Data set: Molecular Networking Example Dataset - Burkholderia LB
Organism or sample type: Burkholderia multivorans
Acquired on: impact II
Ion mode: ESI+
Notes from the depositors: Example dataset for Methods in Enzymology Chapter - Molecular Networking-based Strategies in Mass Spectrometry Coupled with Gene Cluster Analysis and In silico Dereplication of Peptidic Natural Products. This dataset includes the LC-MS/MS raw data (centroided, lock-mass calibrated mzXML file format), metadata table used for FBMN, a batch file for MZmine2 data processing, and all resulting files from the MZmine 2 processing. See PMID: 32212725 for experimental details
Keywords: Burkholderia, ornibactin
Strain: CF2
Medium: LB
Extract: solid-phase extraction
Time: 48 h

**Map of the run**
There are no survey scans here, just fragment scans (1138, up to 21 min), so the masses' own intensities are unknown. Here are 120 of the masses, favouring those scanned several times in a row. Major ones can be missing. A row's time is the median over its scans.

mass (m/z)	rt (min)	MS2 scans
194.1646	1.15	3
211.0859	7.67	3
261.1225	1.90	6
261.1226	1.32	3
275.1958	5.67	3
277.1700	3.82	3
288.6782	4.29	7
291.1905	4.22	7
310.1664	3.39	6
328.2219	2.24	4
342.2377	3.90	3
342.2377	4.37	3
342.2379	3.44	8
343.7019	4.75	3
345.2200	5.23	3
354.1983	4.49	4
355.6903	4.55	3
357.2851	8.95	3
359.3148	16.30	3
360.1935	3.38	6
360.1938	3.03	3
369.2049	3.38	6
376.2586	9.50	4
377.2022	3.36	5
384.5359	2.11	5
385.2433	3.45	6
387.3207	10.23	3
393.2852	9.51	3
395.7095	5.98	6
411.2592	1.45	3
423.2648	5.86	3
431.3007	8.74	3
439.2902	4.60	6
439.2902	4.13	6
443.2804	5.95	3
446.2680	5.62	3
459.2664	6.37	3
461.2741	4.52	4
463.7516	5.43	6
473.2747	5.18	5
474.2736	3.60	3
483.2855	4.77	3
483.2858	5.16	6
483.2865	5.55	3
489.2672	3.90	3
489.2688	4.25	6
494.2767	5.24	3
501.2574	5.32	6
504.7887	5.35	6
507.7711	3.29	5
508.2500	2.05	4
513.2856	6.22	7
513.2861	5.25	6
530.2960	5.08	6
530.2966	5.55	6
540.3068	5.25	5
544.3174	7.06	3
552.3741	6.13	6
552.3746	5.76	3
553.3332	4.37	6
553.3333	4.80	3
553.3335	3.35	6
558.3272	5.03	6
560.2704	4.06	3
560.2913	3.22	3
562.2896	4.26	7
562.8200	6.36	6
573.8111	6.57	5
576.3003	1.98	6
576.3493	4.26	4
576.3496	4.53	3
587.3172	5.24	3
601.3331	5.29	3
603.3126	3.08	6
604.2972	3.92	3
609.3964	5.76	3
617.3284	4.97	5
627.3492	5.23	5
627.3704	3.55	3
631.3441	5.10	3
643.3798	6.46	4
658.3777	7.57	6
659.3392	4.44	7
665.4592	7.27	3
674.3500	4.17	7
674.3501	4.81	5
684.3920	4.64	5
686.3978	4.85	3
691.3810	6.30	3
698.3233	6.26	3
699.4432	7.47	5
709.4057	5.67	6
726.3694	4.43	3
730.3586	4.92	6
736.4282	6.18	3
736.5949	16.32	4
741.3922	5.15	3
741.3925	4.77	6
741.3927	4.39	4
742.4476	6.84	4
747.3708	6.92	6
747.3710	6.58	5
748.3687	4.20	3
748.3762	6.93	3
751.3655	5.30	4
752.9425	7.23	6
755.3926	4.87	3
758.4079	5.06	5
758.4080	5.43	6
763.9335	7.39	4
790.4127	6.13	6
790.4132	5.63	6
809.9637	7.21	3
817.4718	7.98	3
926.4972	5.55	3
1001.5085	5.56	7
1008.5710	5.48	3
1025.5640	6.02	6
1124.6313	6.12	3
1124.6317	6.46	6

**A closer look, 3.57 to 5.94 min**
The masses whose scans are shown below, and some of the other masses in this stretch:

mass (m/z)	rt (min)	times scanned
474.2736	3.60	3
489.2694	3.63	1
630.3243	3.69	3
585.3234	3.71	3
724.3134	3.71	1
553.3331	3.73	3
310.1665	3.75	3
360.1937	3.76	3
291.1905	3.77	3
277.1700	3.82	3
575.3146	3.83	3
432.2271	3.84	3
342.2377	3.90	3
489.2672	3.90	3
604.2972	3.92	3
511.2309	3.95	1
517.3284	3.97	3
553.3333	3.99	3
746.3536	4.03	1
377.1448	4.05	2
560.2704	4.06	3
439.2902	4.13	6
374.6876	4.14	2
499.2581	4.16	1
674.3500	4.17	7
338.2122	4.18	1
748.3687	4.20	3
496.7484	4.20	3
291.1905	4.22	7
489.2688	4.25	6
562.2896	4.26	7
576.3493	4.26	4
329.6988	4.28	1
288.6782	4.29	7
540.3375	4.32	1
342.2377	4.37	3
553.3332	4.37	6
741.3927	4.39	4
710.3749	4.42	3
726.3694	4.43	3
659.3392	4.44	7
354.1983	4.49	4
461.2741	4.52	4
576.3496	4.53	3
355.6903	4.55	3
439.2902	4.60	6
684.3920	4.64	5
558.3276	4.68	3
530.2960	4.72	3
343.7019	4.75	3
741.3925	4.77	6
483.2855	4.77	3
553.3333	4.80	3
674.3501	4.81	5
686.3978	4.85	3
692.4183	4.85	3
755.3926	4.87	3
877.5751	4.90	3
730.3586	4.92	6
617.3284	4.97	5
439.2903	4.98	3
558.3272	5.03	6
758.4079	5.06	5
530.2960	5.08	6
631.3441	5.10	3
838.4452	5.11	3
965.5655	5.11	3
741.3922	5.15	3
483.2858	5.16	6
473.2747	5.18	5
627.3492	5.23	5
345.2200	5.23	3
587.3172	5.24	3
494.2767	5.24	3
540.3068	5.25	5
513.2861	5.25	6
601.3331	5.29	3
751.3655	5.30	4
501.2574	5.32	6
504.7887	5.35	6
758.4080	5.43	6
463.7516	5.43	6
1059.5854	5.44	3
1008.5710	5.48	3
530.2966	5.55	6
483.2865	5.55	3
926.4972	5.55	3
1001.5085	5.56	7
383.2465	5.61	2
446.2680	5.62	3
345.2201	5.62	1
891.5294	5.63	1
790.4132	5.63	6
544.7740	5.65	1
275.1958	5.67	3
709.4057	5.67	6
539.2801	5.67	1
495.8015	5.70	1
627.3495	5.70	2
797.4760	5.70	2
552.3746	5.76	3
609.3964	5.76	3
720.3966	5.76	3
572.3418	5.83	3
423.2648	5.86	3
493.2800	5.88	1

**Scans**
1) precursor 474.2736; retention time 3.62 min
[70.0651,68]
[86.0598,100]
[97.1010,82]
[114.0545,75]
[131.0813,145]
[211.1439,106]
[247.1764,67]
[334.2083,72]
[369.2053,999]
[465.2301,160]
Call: Small ions: 97.1010 C7H13+, 86.0598 C4H8NO+, 70.0651 C4H8N+. No formula scored well. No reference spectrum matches.

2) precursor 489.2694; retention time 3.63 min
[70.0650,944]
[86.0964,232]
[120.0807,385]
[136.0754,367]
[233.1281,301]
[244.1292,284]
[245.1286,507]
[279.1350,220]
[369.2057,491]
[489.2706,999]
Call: [M+H]+ of C25H36N4O6; a weak lead is CC(C)CC(N)C(=O)N1CCCC1C(=O)NC(Cc1ccc(O)cc1)C(=O)N1CCCC1C(=O)O or something close to it. Estimated probability 0.50.
Candidates for C25H36N4O6 [M+H]+, with the chance of each:
- 0.37 CC(C)CC(N)C(=O)N1CCCC1C(=O)NC(Cc1ccc(O)cc1)C(=O)N1CCCC1C(=O)O
- 0.05 CCC(C)C(N)C(=O)N1CCCC1C(=O)NC(Cc1ccc(O)cc1)C(=O)N1CCCC1C(=O)O (in silico)
- 0.58 not listed
Peak formulas, by exact mass:
- 70.0650 C4H8N+
- 86.0964 C5H12N+
- 120.0807 C8H10N+
- 136.0754 C8H10NO+
- 233.1281 C13H17N2O2+
- 244.1292 C10H18N3O4+
- 245.1286 C14H17N2O2+
- 489.2706 C25H37N4O6+ (precursor)

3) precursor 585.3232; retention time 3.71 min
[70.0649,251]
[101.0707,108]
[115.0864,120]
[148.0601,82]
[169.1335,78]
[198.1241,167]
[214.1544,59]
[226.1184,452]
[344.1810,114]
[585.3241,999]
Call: [M+H]+ of C26H44N6O9; a weak lead is CC(C)CC(NC(=O)C(CCC(N)=O)NC(=O)C1CCCN1C(=O)C(N)C(C)C)C(=O)NC(CCC(=O)O)C(=O)O or something close to it. Estimated probability 0.52. Class: Polypeptides.
Candidates for C26H44N6O9 [M+H]+, with the chance of each:
- 0.13 CC(C)CC(NC(=O)C(CCC(N)=O)NC(=O)C1CCCN1C(=O)C(N)C(C)C)C(=O)NC(CCC(=O)O)C(=O)O
- 0.87 not listed
Peak formulas, by exact mass:
- 70.0649 C4H8N+
- 101.0707 C4H9N2O+
- 115.0864 C5H11N2O+
- 169.1335 C9H17N2O+
- 198.1241 C9H16N3O2+
- 214.1544 C10H20N3O2+
- 226.1184 C10H16N3O3+
- 344.1810 C15H26N3O6+
- 585.3241 C26H45N6O9+ (precursor)

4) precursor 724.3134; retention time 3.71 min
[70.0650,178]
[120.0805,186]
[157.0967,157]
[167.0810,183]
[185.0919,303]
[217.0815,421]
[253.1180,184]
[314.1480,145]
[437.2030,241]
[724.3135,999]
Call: Likely formula C31H45N7O13 ([M+H]+, ion C31H46N7O13+). Estimated probability 0.89.
Peak formulas, by exact mass:
- 70.0650 C4H8N+
- 120.0805 C8H10N+
- 157.0967 C7H13N2O2+
- 167.0810 C8H11N2O2+
- 185.0919 C8H13N2O3+
- 724.3135 C31H46N7O13+ (precursor)

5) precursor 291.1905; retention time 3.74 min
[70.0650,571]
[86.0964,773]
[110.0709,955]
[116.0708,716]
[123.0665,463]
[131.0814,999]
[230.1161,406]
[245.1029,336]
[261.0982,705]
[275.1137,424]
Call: Likely formula C13H26N2O5 ([M+H]+, ion C13H27N2O5+). Estimated probability 0.83. Class: Carboxylic acids and derivatives. A better scan would help confirm this.
Peak formulas, by exact mass:
- 70.0650 C4H8N+
- 86.0964 C5H12N+
- 116.0708 C5H10NO2+
- 123.0665 C4H11O4+
- 131.0814 C5H11N2O2+

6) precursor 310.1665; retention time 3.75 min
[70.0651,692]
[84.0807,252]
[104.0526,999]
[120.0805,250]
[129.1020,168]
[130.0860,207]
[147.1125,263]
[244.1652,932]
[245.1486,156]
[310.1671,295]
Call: Small ions: 84.0807 C5H10N+, 70.0651 C4H8N+. No formula scored well. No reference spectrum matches.

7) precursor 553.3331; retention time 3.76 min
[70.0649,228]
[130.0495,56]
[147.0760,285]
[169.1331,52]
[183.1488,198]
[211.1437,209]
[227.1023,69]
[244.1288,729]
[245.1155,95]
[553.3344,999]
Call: [M+H]+ of C26H44N6O7; a weak lead is CC(C)CC(N)C(=O)N1CCCC1C(=O)NC(C(=O)N1CCCC1C(=O)NC(CCC(N)=O)C(=O)O)C(C)C or something close to it. Estimated probability 0.54.
Peak formulas, by exact mass:
- 70.0649 C4H8N+
- 130.0495 C5H8NO3+
- 147.0760 C5H11N2O3+
- 169.1331 C9H17N2O+
- 211.1437 C11H19N2O2+
- 244.1288 C10H18N3O4+
- 553.3344 C26H45N6O7+ (precursor)

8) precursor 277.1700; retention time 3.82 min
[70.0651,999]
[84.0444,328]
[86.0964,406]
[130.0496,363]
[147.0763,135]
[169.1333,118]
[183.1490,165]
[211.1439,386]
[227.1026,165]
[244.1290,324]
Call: Small ions: 86.0964 C5H12N+, 84.0444 C4H6NO+, 70.0651 C4H8N+. No formula scored well. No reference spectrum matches.

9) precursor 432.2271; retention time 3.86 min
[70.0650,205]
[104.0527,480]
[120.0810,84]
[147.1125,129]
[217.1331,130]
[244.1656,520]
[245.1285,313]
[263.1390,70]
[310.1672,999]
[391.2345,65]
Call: Small ions: 120.0810 C8H10N+, 70.0650 C4H8N+. No formula scored well. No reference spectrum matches.

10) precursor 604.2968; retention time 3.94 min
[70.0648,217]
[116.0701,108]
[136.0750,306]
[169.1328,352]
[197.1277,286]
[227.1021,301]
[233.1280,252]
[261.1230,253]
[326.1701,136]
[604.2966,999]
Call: [M+H]+ of C29H41N5O9; probably beta-casochemotide-1, CC(C)C(NC(=O)C1CCCN1C(=O)C(N)Cc1ccc(O)cc1)C(=O)NC(CCC(=O)O)C(=O)N1CCCC1C(=O)O or a near isomer. Estimated probability 0.77. Class: Polypeptides.
Peak formulas, by exact mass:
- 70.0648 C4H8N+
- 116.0701 C5H10NO2+
- 136.0750 C8H10NO+
- 169.1328 C9H17N2O+
- 197.1277 C10H17N2O2+
- 227.1021 C10H15N2O4+
- 233.1280 C13H17N2O2+
- 261.1230 C14H17N2O3+
- 326.1701 C15H24N3O5+
- 604.2966 C29H42N5O9+ (precursor)

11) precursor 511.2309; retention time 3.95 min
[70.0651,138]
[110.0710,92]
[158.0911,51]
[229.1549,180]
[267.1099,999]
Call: Composition C28H32N4NaO4+; not identified further. A better scan would help confirm this. Estimated probability 0.94.
Peak formulas, by exact mass:
- 70.0651 C4H8N+
- 110.0710 C5H8N3+

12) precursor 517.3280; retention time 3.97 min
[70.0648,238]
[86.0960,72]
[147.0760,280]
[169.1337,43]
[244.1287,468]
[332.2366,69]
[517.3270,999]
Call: Small ions: 86.0960 C5H12N+, 70.0648 C4H8N+. Candidate ion formulas, none certain: C26H49N2O6S+ 0.14. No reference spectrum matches.

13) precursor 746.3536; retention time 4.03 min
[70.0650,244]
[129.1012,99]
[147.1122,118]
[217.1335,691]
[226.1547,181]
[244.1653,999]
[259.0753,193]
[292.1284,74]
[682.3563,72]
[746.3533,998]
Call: Likely formula C35H51N7O9S ([M+H]+, ion C35H52N7O9S+). Estimated probability 0.86.
Candidates for C35H51N7O9S [M+H]+, with the chance of each:
- 0.20 CS(=O)CCC(NC(=O)C1CCC(=O)N1)C(=O)N1CCCC1C(=O)NC(Cc1ccccc1)C(=O)N1CCCC1C(=O)NC(CCCCN)C(=O)O (in silico)
- 0.80 not listed
Peak formulas, by exact mass:
- 70.0650 C4H8N+
- 129.1012 C6H13N2O+
- 147.1122 C6H15N2O2+
- 217.1335 C13H17N2O+
- 226.1547 C11H20N3O2+
- 244.1653 C11H22N3O3+
- 746.3533 C35H52N7O9S+ (precursor)

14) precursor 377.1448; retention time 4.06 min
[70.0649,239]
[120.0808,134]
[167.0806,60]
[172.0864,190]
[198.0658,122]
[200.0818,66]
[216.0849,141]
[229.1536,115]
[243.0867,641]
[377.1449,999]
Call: [M+H]+ of C17H20N4O6, probably Riboflavin, Cc1cc2nc3c(=O)[nH]c(=O)nc-3n(CC(O)C(O)C(O)CO)c2cc1C. Estimated probability 0.81. Class: Pteridines and derivatives.
Candidates for C17H20N4O6 [M+H]+, with the chance of each:
- 0.81 Riboflavin, Cc1cc2nc3c(=O)[nH]c(=O)nc-3n(CC(O)C(O)C(O)CO)c2cc1C
- 0.03 Cc1cc2nc3[nH]c(=O)n(CC(O)C(O)C(O)CO)c(=O)c3nc2cc1C
- 0.03 Cc1cccc2c1nc1c(=O)n(C)c(=O)nc-1n2CC(O)C(O)C(O)CO
- 0.13 not listed
Peak formulas, by exact mass:
- 70.0649 C4H8N+
- 120.0808 C8H10N+
- 167.0806 C8H11N2O2+
- 172.0864 C10H10N3+
- 198.0658 C11H8N3O+
- 200.0818 C11H10N3O+
- 216.0849 C9H14NO5+
- 377.1449 C17H21N4O6+ (precursor)

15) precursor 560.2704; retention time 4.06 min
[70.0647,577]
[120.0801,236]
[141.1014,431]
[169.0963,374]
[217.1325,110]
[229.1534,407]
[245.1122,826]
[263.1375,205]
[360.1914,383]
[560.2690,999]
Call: [M+H]+ of C27H37N5O8; probably CC(N)C(=O)N1CCCC1C(=O)NC(Cc1ccccc1)C(=O)N1CCCC1C(=O)NC(CCC(=O)O)C(=O)O or a near isomer. Estimated probability 0.74.
Peak formulas, by exact mass:
- 70.0647 C4H8N+
- 120.0801 C8H10N+
- 141.1014 C7H13N2O+
- 169.0963 C8H13N2O2+
- 217.1325 C13H17N2O+
- 229.1534 C11H21N2O3+
- 245.1122 C10H17N2O5+
- 263.1375 C14H19N2O3+
- 560.2690 C27H38N5O8+ (precursor)

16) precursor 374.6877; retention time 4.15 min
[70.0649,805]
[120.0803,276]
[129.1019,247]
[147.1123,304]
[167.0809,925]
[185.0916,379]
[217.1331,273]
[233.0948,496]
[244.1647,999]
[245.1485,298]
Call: Small ions: 70.0649 C4H8N+. No formula scored well. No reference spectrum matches.

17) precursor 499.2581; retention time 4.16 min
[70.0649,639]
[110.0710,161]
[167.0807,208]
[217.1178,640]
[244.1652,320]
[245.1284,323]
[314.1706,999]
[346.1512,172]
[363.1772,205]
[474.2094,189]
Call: Small ions: 70.0649 C4H8N+. No formula scored well. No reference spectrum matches.

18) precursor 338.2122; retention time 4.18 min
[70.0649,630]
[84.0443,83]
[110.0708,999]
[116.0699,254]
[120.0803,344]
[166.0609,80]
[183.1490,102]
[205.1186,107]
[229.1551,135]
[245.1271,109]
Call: Small ions: 116.0699 C5H10NO2+, 70.0649 C4H8N+. No formula scored well. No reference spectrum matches.

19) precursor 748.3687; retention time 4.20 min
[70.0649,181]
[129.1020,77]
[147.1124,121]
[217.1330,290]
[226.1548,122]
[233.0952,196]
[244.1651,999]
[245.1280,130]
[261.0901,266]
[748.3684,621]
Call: [M+H]+ of C35H53N7O9S; probably CSCCC(NC(=O)C(N)CCC(=O)O)C(=O)N1CCCC1C(=O)NC(Cc1ccccc1)C(=O)N1CCCC1C(=O)NC(CCCCN)C(=O)O or a near isomer. Estimated probability 0.76. Class: Polypeptides.
Peak formulas, by exact mass:
- 70.0649 C4H8N+
- 129.1020 C6H13N2O+
- 147.1124 C6H15N2O2+
- 217.1330 C13H17N2O+
- 226.1548 C11H20N3O2+
- 244.1651 C11H22N3O3+
- 245.1280 C14H17N2O2+
- 748.3684 C35H54N7O9S+ (precursor)

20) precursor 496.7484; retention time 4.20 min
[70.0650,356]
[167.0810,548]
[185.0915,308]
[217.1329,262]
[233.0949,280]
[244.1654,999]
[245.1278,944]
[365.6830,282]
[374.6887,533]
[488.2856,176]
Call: Small ions: 70.0650 C4H8N+. No formula scored well. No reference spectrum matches.

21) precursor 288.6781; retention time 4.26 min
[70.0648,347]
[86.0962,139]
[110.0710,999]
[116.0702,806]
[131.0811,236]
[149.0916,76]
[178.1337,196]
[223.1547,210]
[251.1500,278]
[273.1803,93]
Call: Small ions: 86.0962 C5H12N+, 70.0648 C4H8N+. No formula scored well. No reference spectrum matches.

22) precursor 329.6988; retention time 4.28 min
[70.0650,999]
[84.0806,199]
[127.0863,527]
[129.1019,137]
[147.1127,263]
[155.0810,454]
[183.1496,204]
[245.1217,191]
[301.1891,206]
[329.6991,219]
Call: Small ions: 84.0806 C5H10N+, 70.0650 C4H8N+. No formula scored well. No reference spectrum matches.

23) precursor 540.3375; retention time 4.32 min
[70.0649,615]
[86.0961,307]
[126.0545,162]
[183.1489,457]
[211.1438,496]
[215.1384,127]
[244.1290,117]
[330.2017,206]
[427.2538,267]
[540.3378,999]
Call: [M+H]+ of C26H45N5O7; a weak lead is CCC(C)C(N)C(=O)N1CCCC1C(=O)N1CCCC1C(=O)NC(CC(C)C)C(=O)NC(C(=O)O)C(C)O or something close to it. Estimated probability 0.52. Class: Polypeptides.
Candidates for C26H45N5O7 [M+H]+, with the chance of each:
- 0.28 CCC(C)C(N)C(=O)N1CCCC1C(=O)N1CCCC1C(=O)NC(CC(C)C)C(=O)NC(C(=O)O)C(C)O
- 0.03 CCC(C)C(N)C(=O)N1CCCC1C(=O)N1CCCC1C(=O)NC(C(=O)NC(C(=O)O)C(C)O)C(C)CC (in silico)
- 0.03 CC(C)CC(N)C(=O)N1CCCC1C(=O)N1CCCC1C(=O)NC(CC(C)C)C(=O)NC(C(=O)O)C(C)O (in silico)
- 0.66 not listed
Peak formulas, by exact mass:
- 70.0649 C4H8N+
- 86.0961 C5H12N+
- 126.0545 C6H8NO2+
- 211.1438 C11H19N2O2+
- 215.1384 C10H19N2O3+
- 244.1290 C10H18N3O4+
- 330.2017 C15H28N3O5+
- 540.3378 C26H46N5O7+ (precursor)

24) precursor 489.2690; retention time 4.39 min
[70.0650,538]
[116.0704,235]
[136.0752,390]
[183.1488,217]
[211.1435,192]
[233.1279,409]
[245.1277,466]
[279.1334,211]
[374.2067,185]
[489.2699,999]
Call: [M+H]+ of C25H36N4O6; a weak lead is CC(C)CC(N)C(=O)N1CCCC1C(=O)NC(Cc1ccc(O)cc1)C(=O)N1CCCC1C(=O)O or something close to it. Estimated probability 0.52. Class: Polypeptides.
Candidates for C25H36N4O6 [M+H]+, with the chance of each:
- 0.11 CC(C)CC(N)C(=O)N1CCCC1C(=O)NC(Cc1ccc(O)cc1)C(=O)N1CCCC1C(=O)O
- 0.89 not listed
Peak formulas, by exact mass:
- 70.0650 C4H8N+
- 116.0704 C5H10NO2+
- 136.0752 C8H10NO+
- 211.1435 C11H19N2O2+
- 233.1279 C13H17N2O2+
- 245.1277 C14H17N2O2+
- 279.1334 C14H19N2O4+
- 374.2067 C20H28N3O4+
- 489.2699 C25H37N4O6+ (precursor)

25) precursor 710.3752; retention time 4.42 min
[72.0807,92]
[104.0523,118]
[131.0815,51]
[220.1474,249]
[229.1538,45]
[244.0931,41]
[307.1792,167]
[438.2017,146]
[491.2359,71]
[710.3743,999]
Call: Ion formula probably C29H56N7O11S+. A better scan would help confirm this. Estimated probability 0.73.
Peak formulas, by exact mass:
- 72.0807 C4H10N+
- 104.0523 C4H10NS+
- 131.0815 C5H11N2O2+
- 220.1474 C9H22N3OS+
- 229.1538 C11H21N2O3+
- 438.2017 C16H32N5O7S+
- 710.3743 C29H56N7O11S+ (precursor)

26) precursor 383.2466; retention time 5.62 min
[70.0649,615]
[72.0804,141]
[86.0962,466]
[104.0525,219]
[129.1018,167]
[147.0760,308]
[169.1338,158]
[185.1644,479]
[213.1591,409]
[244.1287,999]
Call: Small ions: 86.0962 C5H12N+, 72.0804 C4H10N+, 70.0649 C4H8N+. No formula scored well. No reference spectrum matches.

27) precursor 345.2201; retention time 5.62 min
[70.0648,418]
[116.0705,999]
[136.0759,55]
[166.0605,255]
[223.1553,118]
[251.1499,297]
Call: Small ions: 116.0705 C5H10NO2+, 70.0648 C4H8N+. No formula scored well. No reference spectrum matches.

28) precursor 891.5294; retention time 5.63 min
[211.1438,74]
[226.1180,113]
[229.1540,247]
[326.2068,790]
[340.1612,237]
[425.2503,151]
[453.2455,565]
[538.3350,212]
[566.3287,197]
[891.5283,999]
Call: [M+H]+ of C42H70N10O11; a weak lead is CCC(C)C(NC(=O)C(CC(N)=O)NC(=O)C(CCC(N)=O)NC(=O)C1CCCN1C(=O)C(N)CC(C)C)C(=O)N1CCCC1C(=O)N1CCCC1C(=O)NC(CC(C)C)C(=O)O or something close to it. Estimated probability 0.51.
Candidates for C42H70N10O11 [M+H]+, with the chance of each:
- 0.13 CCC(C)C(NC(=O)C(CC(N)=O)NC(=O)C(CCC(N)=O)NC(=O)C1CCCN1C(=O)C(N)CC(C)C)C(=O)N1CCCC1C(=O)N1CCCC1C(=O)NC(CC(C)C)C(=O)O
- 0.87 not listed
Peak formulas, by exact mass:
- 211.1438 C11H19N2O2+
- 226.1180 C10H16N3O3+
- 229.1540 C11H21N2O3+
- 891.5283 C42H71N10O11+ (precursor)

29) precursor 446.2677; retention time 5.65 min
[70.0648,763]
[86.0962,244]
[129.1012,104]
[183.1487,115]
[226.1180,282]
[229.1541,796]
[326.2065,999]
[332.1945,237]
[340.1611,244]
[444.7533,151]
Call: Small ions: 86.0962 C5H12N+, 70.0648 C4H8N+. No formula scored well. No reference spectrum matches.

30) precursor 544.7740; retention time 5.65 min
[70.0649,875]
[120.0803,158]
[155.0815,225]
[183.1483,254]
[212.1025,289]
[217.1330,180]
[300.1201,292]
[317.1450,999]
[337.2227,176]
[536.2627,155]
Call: Small ions: 70.0649 C4H8N+. No formula scored well. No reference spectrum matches.

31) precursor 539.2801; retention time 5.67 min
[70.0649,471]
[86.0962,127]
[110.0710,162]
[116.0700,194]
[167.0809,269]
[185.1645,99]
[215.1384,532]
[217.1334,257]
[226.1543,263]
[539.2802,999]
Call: Small ions: 116.0700 C5H10NO2+, 86.0962 C5H12N+, 70.0649 C4H8N+. No formula scored well. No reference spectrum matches.

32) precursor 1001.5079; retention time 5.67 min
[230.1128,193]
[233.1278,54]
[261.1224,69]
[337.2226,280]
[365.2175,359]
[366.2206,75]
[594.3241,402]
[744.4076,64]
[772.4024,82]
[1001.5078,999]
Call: [M+H]+ of C50H68N10O12; a weak lead is CCC(C)C(NC(=O)C1CCCN1C(=O)CNC(=O)C1CCCN1C(=O)C(Cc1ccccc1)NC(=O)C1CCCN1C(=O)C(N)Cc1ccc(O)cc1)C(=O)N1CCCC1C(=O)NC(CC(N)=O)C(=O)O or something close to it. Estimated probability 0.51. Class: Carboxylic acids and derivatives.
Candidates for C50H68N10O12 [M+H]+, with the chance of each:
- 0.38 CCC(C)C(NC(=O)C1CCCN1C(=O)CNC(=O)C1CCCN1C(=O)C(Cc1ccccc1)NC(=O)C1CCCN1C(=O)C(N)Cc1ccc(O)cc1)C(=O)N1CCCC1C(=O)NC(CC(N)=O)C(=O)O
- 0.62 not listed
Peak formulas, by exact mass:
- 233.1278 C13H17N2O2+
- 1001.5078 C50H69N10O12+ (precursor)

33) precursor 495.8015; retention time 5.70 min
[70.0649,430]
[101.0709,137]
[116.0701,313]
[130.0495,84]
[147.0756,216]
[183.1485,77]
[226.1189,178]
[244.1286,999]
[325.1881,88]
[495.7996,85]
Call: Small ions: 116.0701 C5H10NO2+, 101.0709 C4H9N2O+, 70.0649 C4H8N+. No formula scored well. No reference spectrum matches.

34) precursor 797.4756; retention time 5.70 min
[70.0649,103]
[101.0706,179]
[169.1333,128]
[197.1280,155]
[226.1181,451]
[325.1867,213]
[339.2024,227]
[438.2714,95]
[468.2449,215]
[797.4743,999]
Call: Ion formula probably C37H65N8O11+. Estimated probability 0.59.
Peak formulas, by exact mass:
- 70.0649 C4H8N+
- 101.0706 C4H9N2O+
- 169.1333 C9H17N2O+
- 197.1280 C10H17N2O2+
- 226.1181 C10H16N3O3+
- 797.4743 C37H65N8O11+ (precursor)

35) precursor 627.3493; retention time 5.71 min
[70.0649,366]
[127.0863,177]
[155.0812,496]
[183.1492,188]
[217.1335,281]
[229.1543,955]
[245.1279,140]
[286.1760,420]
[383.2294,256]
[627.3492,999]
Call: [M+H]+ of C32H46N6O7; probably Isoleucine, L-prolyl-phenylalanyl-prolylglycyl-prolyl-, CCC(C)C(NC(=O)C1CCCN1C(=O)CNC(=O)C1CCCN1C(=O)C(Cc1ccccc1)NC(=O)C1CCCN1)C(=O)O or a near isomer. Estimated probability 0.70. Class: Polypeptides.
Peak formulas, by exact mass:
- 70.0649 C4H8N+
- 127.0863 C6H11N2O+
- 155.0812 C7H11N2O2+
- 217.1335 C13H17N2O+
- 229.1543 C11H21N2O3+
- 245.1279 C14H17N2O2+
- 286.1760 C13H24N3O4+
- 627.3492 C32H47N6O7+ (precursor)

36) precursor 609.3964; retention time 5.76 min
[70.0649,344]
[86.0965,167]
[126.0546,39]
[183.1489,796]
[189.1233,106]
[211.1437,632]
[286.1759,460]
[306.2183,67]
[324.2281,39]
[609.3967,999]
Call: [M+H]+ of C30H52N6O7; a weak lead is CCC(C)C(N)C(=O)NC(CC(C)C)C(=O)N1CCCC1C(=O)NC(C(=O)N1CCCC1C(=O)NC(C)C(=O)O)C(C)C or something close to it. Estimated probability 0.50. Class: Polypeptides.
Peak formulas, by exact mass:
- 70.0649 C4H8N+
- 86.0965 C5H12N+
- 126.0546 C6H8NO2+
- 189.1233 C8H17N2O3+
- 211.1437 C11H19N2O2+
- 286.1759 C13H24N3O4+
- 609.3967 C30H53N6O7+ (precursor)

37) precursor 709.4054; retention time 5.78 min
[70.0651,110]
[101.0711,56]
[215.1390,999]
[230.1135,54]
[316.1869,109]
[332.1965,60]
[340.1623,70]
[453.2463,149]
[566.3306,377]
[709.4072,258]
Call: Small ions: 101.0711 C4H9N2O+, 70.0651 C4H8N+. No formula scored well. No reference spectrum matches.

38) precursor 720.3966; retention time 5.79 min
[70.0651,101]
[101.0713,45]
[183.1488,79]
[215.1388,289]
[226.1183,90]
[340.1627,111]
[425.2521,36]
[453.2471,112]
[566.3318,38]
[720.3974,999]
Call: Small ions: 101.0713 C4H9N2O+, 70.0651 C4H8N+. No formula scored well. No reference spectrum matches.

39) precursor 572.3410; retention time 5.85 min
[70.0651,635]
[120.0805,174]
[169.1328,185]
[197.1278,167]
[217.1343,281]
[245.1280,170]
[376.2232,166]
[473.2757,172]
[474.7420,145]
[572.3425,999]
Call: [M+H]+ of C30H45N5O6; a weak lead is CC(C)CC(NC(=O)C(Cc1ccccc1)NC(=O)C1CCCN1C(=O)C1CCCN1C(=O)C(N)C(C)C)C(=O)O or something close to it. Estimated probability 0.59. Class: Polypeptides.
Peak formulas, by exact mass:
- 70.0651 C4H8N+
- 120.0805 C8H10N+
- 169.1328 C9H17N2O+
- 197.1278 C10H17N2O2+
- 217.1343 C13H17N2O+
- 245.1280 C14H17N2O2+
- 473.2757 C25H37N4O5+ (loss of C5H9NO)
- 572.3425 C30H46N5O6+ (precursor)

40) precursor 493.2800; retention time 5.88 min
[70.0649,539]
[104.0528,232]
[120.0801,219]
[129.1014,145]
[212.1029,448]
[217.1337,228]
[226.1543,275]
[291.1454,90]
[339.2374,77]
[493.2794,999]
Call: Small ions: 70.0649 C4H8N+. No formula scored well. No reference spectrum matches.

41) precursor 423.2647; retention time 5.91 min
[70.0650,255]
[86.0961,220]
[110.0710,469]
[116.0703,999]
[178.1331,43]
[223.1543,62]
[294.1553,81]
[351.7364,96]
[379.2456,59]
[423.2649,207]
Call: Small ions: 116.0703 C5H10NO2+, 86.0961 C5H12N+, 70.0650 C4H8N+. Candidate ion formulas, none certain: C26H35N2O3+ 0.10. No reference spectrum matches.

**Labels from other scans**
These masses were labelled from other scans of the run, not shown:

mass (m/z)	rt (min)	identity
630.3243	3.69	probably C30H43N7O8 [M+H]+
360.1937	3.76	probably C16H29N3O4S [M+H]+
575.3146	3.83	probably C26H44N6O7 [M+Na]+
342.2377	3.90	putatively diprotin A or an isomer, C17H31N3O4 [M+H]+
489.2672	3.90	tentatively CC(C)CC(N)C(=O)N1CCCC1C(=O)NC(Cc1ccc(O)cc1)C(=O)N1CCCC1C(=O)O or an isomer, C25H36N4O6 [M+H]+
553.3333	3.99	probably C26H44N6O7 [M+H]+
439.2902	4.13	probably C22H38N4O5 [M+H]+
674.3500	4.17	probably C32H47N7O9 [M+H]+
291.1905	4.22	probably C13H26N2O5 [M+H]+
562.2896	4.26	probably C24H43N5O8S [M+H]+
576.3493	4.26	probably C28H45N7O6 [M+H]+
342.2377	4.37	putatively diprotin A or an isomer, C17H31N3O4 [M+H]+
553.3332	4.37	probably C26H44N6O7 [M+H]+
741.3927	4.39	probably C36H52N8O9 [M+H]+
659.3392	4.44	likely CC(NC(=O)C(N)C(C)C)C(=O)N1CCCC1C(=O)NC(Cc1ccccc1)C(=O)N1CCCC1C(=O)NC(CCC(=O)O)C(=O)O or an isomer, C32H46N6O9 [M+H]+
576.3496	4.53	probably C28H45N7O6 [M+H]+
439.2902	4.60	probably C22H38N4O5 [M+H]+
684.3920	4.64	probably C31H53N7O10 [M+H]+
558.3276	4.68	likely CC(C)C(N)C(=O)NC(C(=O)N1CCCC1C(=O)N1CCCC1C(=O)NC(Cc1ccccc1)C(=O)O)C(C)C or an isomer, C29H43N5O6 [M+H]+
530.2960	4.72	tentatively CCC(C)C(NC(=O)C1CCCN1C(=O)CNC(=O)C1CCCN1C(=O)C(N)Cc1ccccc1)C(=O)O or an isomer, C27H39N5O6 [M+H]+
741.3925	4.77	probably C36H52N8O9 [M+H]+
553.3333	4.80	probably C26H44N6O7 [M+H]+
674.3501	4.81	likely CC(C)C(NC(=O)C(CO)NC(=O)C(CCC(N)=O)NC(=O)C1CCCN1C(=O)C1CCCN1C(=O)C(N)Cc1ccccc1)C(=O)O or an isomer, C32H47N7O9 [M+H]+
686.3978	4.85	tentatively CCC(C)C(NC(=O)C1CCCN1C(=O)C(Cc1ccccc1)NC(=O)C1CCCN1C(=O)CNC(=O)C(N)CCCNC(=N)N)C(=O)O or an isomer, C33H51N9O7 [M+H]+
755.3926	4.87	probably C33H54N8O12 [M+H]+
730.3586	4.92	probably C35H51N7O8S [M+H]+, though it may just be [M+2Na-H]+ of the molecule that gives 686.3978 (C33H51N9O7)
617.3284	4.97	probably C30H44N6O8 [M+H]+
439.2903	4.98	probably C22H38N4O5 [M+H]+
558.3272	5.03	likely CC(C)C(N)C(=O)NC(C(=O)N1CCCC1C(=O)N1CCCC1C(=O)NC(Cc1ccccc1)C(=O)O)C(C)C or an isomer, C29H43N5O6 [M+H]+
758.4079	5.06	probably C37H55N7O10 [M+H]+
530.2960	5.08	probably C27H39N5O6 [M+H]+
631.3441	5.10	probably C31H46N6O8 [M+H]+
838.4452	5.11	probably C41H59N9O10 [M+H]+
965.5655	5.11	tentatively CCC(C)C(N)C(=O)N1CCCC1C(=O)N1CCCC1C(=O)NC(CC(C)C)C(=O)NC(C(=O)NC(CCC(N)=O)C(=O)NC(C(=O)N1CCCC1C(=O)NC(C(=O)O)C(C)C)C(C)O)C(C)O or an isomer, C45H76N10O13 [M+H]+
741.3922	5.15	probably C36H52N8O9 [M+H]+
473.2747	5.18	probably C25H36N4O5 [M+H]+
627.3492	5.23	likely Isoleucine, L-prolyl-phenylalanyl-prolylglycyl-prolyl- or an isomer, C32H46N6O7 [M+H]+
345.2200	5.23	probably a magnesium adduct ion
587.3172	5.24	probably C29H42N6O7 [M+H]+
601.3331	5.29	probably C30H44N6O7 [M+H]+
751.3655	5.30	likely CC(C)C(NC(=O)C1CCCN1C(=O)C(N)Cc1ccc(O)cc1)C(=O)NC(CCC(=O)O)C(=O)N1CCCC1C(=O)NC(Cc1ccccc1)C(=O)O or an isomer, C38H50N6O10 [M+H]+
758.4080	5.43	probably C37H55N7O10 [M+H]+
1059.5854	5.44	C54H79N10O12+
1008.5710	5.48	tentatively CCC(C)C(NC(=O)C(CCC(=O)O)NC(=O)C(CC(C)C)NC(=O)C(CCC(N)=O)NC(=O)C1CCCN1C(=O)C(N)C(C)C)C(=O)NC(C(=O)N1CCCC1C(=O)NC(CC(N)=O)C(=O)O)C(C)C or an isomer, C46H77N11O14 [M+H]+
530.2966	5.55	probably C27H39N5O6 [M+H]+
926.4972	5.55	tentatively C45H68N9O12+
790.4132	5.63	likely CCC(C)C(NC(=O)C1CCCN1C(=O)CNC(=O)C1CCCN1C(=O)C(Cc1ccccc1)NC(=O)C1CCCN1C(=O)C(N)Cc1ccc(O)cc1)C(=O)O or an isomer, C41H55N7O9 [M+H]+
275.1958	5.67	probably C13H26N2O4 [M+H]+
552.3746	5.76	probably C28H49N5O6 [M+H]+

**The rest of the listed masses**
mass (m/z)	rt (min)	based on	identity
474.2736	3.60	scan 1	unknown
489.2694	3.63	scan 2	tentatively CC(C)CC(N)C(=O)N1CCCC1C(=O)NC(Cc1ccc(O)cc1)C(=O)N1CCCC1C(=O)O or an isomer, C25H36N4O6 [M+H]+
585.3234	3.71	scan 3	tentatively CC(C)CC(NC(=O)C(CCC(N)=O)NC(=O)C1CCCN1C(=O)C(N)C(C)C)C(=O)NC(CCC(=O)O)C(=O)O or an isomer, C26H44N6O9 [M+H]+
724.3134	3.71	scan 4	probably C31H45N7O13 [M+H]+
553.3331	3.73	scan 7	tentatively CC(C)CC(N)C(=O)N1CCCC1C(=O)NC(C(=O)N1CCCC1C(=O)NC(CCC(N)=O)C(=O)O)C(C)C or an isomer, C26H44N6O7 [M+H]+
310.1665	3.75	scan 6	unknown
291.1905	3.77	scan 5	probably C13H26N2O5 [M+H]+
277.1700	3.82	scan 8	unknown
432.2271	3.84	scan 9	unknown
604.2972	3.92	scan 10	likely beta-casochemotide-1 or an isomer, C29H41N5O9 [M+H]+
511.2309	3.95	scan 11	probably C28H32N4NaO4+
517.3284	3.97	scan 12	unknown
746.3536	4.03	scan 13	probably C35H51N7O9S [M+H]+
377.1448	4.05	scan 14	likely Riboflavin, C17H20N4O6 [M+H]+
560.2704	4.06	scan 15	likely CC(N)C(=O)N1CCCC1C(=O)NC(Cc1ccccc1)C(=O)N1CCCC1C(=O)NC(CCC(=O)O)C(=O)O or an isomer, C27H37N5O8 [M+H]+
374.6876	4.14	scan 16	unknown
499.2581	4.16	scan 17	unknown
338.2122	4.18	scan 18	unknown
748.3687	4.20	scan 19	likely CSCCC(NC(=O)C(N)CCC(=O)O)C(=O)N1CCCC1C(=O)NC(Cc1ccccc1)C(=O)N1CCCC1C(=O)NC(CCCCN)C(=O)O or an isomer, C35H53N7O9S [M+H]+
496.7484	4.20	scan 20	unknown
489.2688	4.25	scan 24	tentatively CC(C)CC(N)C(=O)N1CCCC1C(=O)NC(Cc1ccc(O)cc1)C(=O)N1CCCC1C(=O)O or an isomer, C25H36N4O6 [M+H]+
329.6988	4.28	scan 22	unknown
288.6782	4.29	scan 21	unknown
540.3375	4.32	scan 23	tentatively CCC(C)C(N)C(=O)N1CCCC1C(=O)N1CCCC1C(=O)NC(CC(C)C)C(=O)NC(C(=O)O)C(C)O or an isomer, C26H45N5O7 [M+H]+
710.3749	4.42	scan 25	tentatively C29H56N7O11S+
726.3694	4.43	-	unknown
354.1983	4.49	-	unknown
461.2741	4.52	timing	probably [M+Na]+ of the molecule that gives 439.2902 (C22H38N4O5)
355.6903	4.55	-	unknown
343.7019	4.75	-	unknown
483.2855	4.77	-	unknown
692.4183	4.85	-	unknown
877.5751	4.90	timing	probably [2M+H]+ of the molecule that gives 439.2903 (C22H38N4O5)
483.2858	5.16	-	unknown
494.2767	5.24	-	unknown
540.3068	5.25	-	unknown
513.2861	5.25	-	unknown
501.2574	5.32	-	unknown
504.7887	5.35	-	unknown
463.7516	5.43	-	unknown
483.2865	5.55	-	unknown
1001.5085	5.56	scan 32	tentatively CCC(C)C(NC(=O)C1CCCN1C(=O)CNC(=O)C1CCCN1C(=O)C(Cc1ccccc1)NC(=O)C1CCCN1C(=O)C(N)Cc1ccc(O)cc1)C(=O)N1CCCC1C(=O)NC(CC(N)=O)C(=O)O or an isomer, C50H68N10O12 [M+H]+
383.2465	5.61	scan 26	unknown
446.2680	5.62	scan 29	unknown
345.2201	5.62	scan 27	unknown
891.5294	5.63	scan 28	tentatively CCC(C)C(NC(=O)C(CC(N)=O)NC(=O)C(CCC(N)=O)NC(=O)C1CCCN1C(=O)C(N)CC(C)C)C(=O)N1CCCC1C(=O)N1CCCC1C(=O)NC(CC(C)C)C(=O)O or an isomer, C42H70N10O11 [M+H]+
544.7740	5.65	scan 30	unknown
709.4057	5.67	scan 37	unknown
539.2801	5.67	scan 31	unknown
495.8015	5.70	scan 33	unknown
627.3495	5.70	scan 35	likely Isoleucine, L-prolyl-phenylalanyl-prolylglycyl-prolyl- or an isomer, C32H46N6O7 [M+H]+
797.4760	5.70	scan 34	tentatively C37H65N8O11+
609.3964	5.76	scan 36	tentatively CCC(C)C(N)C(=O)NC(CC(C)C)C(=O)N1CCCC1C(=O)NC(C(=O)N1CCCC1C(=O)NC(C)C(=O)O)C(C)C or an isomer, C30H52N6O7 [M+H]+
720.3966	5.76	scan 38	unknown
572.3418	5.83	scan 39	tentatively CC(C)CC(NC(=O)C(Cc1ccccc1)NC(=O)C1CCCN1C(=O)C1CCCN1C(=O)C(N)C(C)C)C(=O)O or an isomer, C30H45N5O6 [M+H]+
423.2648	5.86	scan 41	unknown
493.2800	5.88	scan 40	unknown

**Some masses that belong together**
- At 4.60 min, 2 masses probably come from one molecule, C22H38N4O5: 439.2902 [M+H]+ and 461.2741 [M+Na]+.
- At 4.98 min, 2 masses probably come from one molecule, C22H38N4O5: 439.2903 [M+H]+ and 877.5751 [2M+H]+.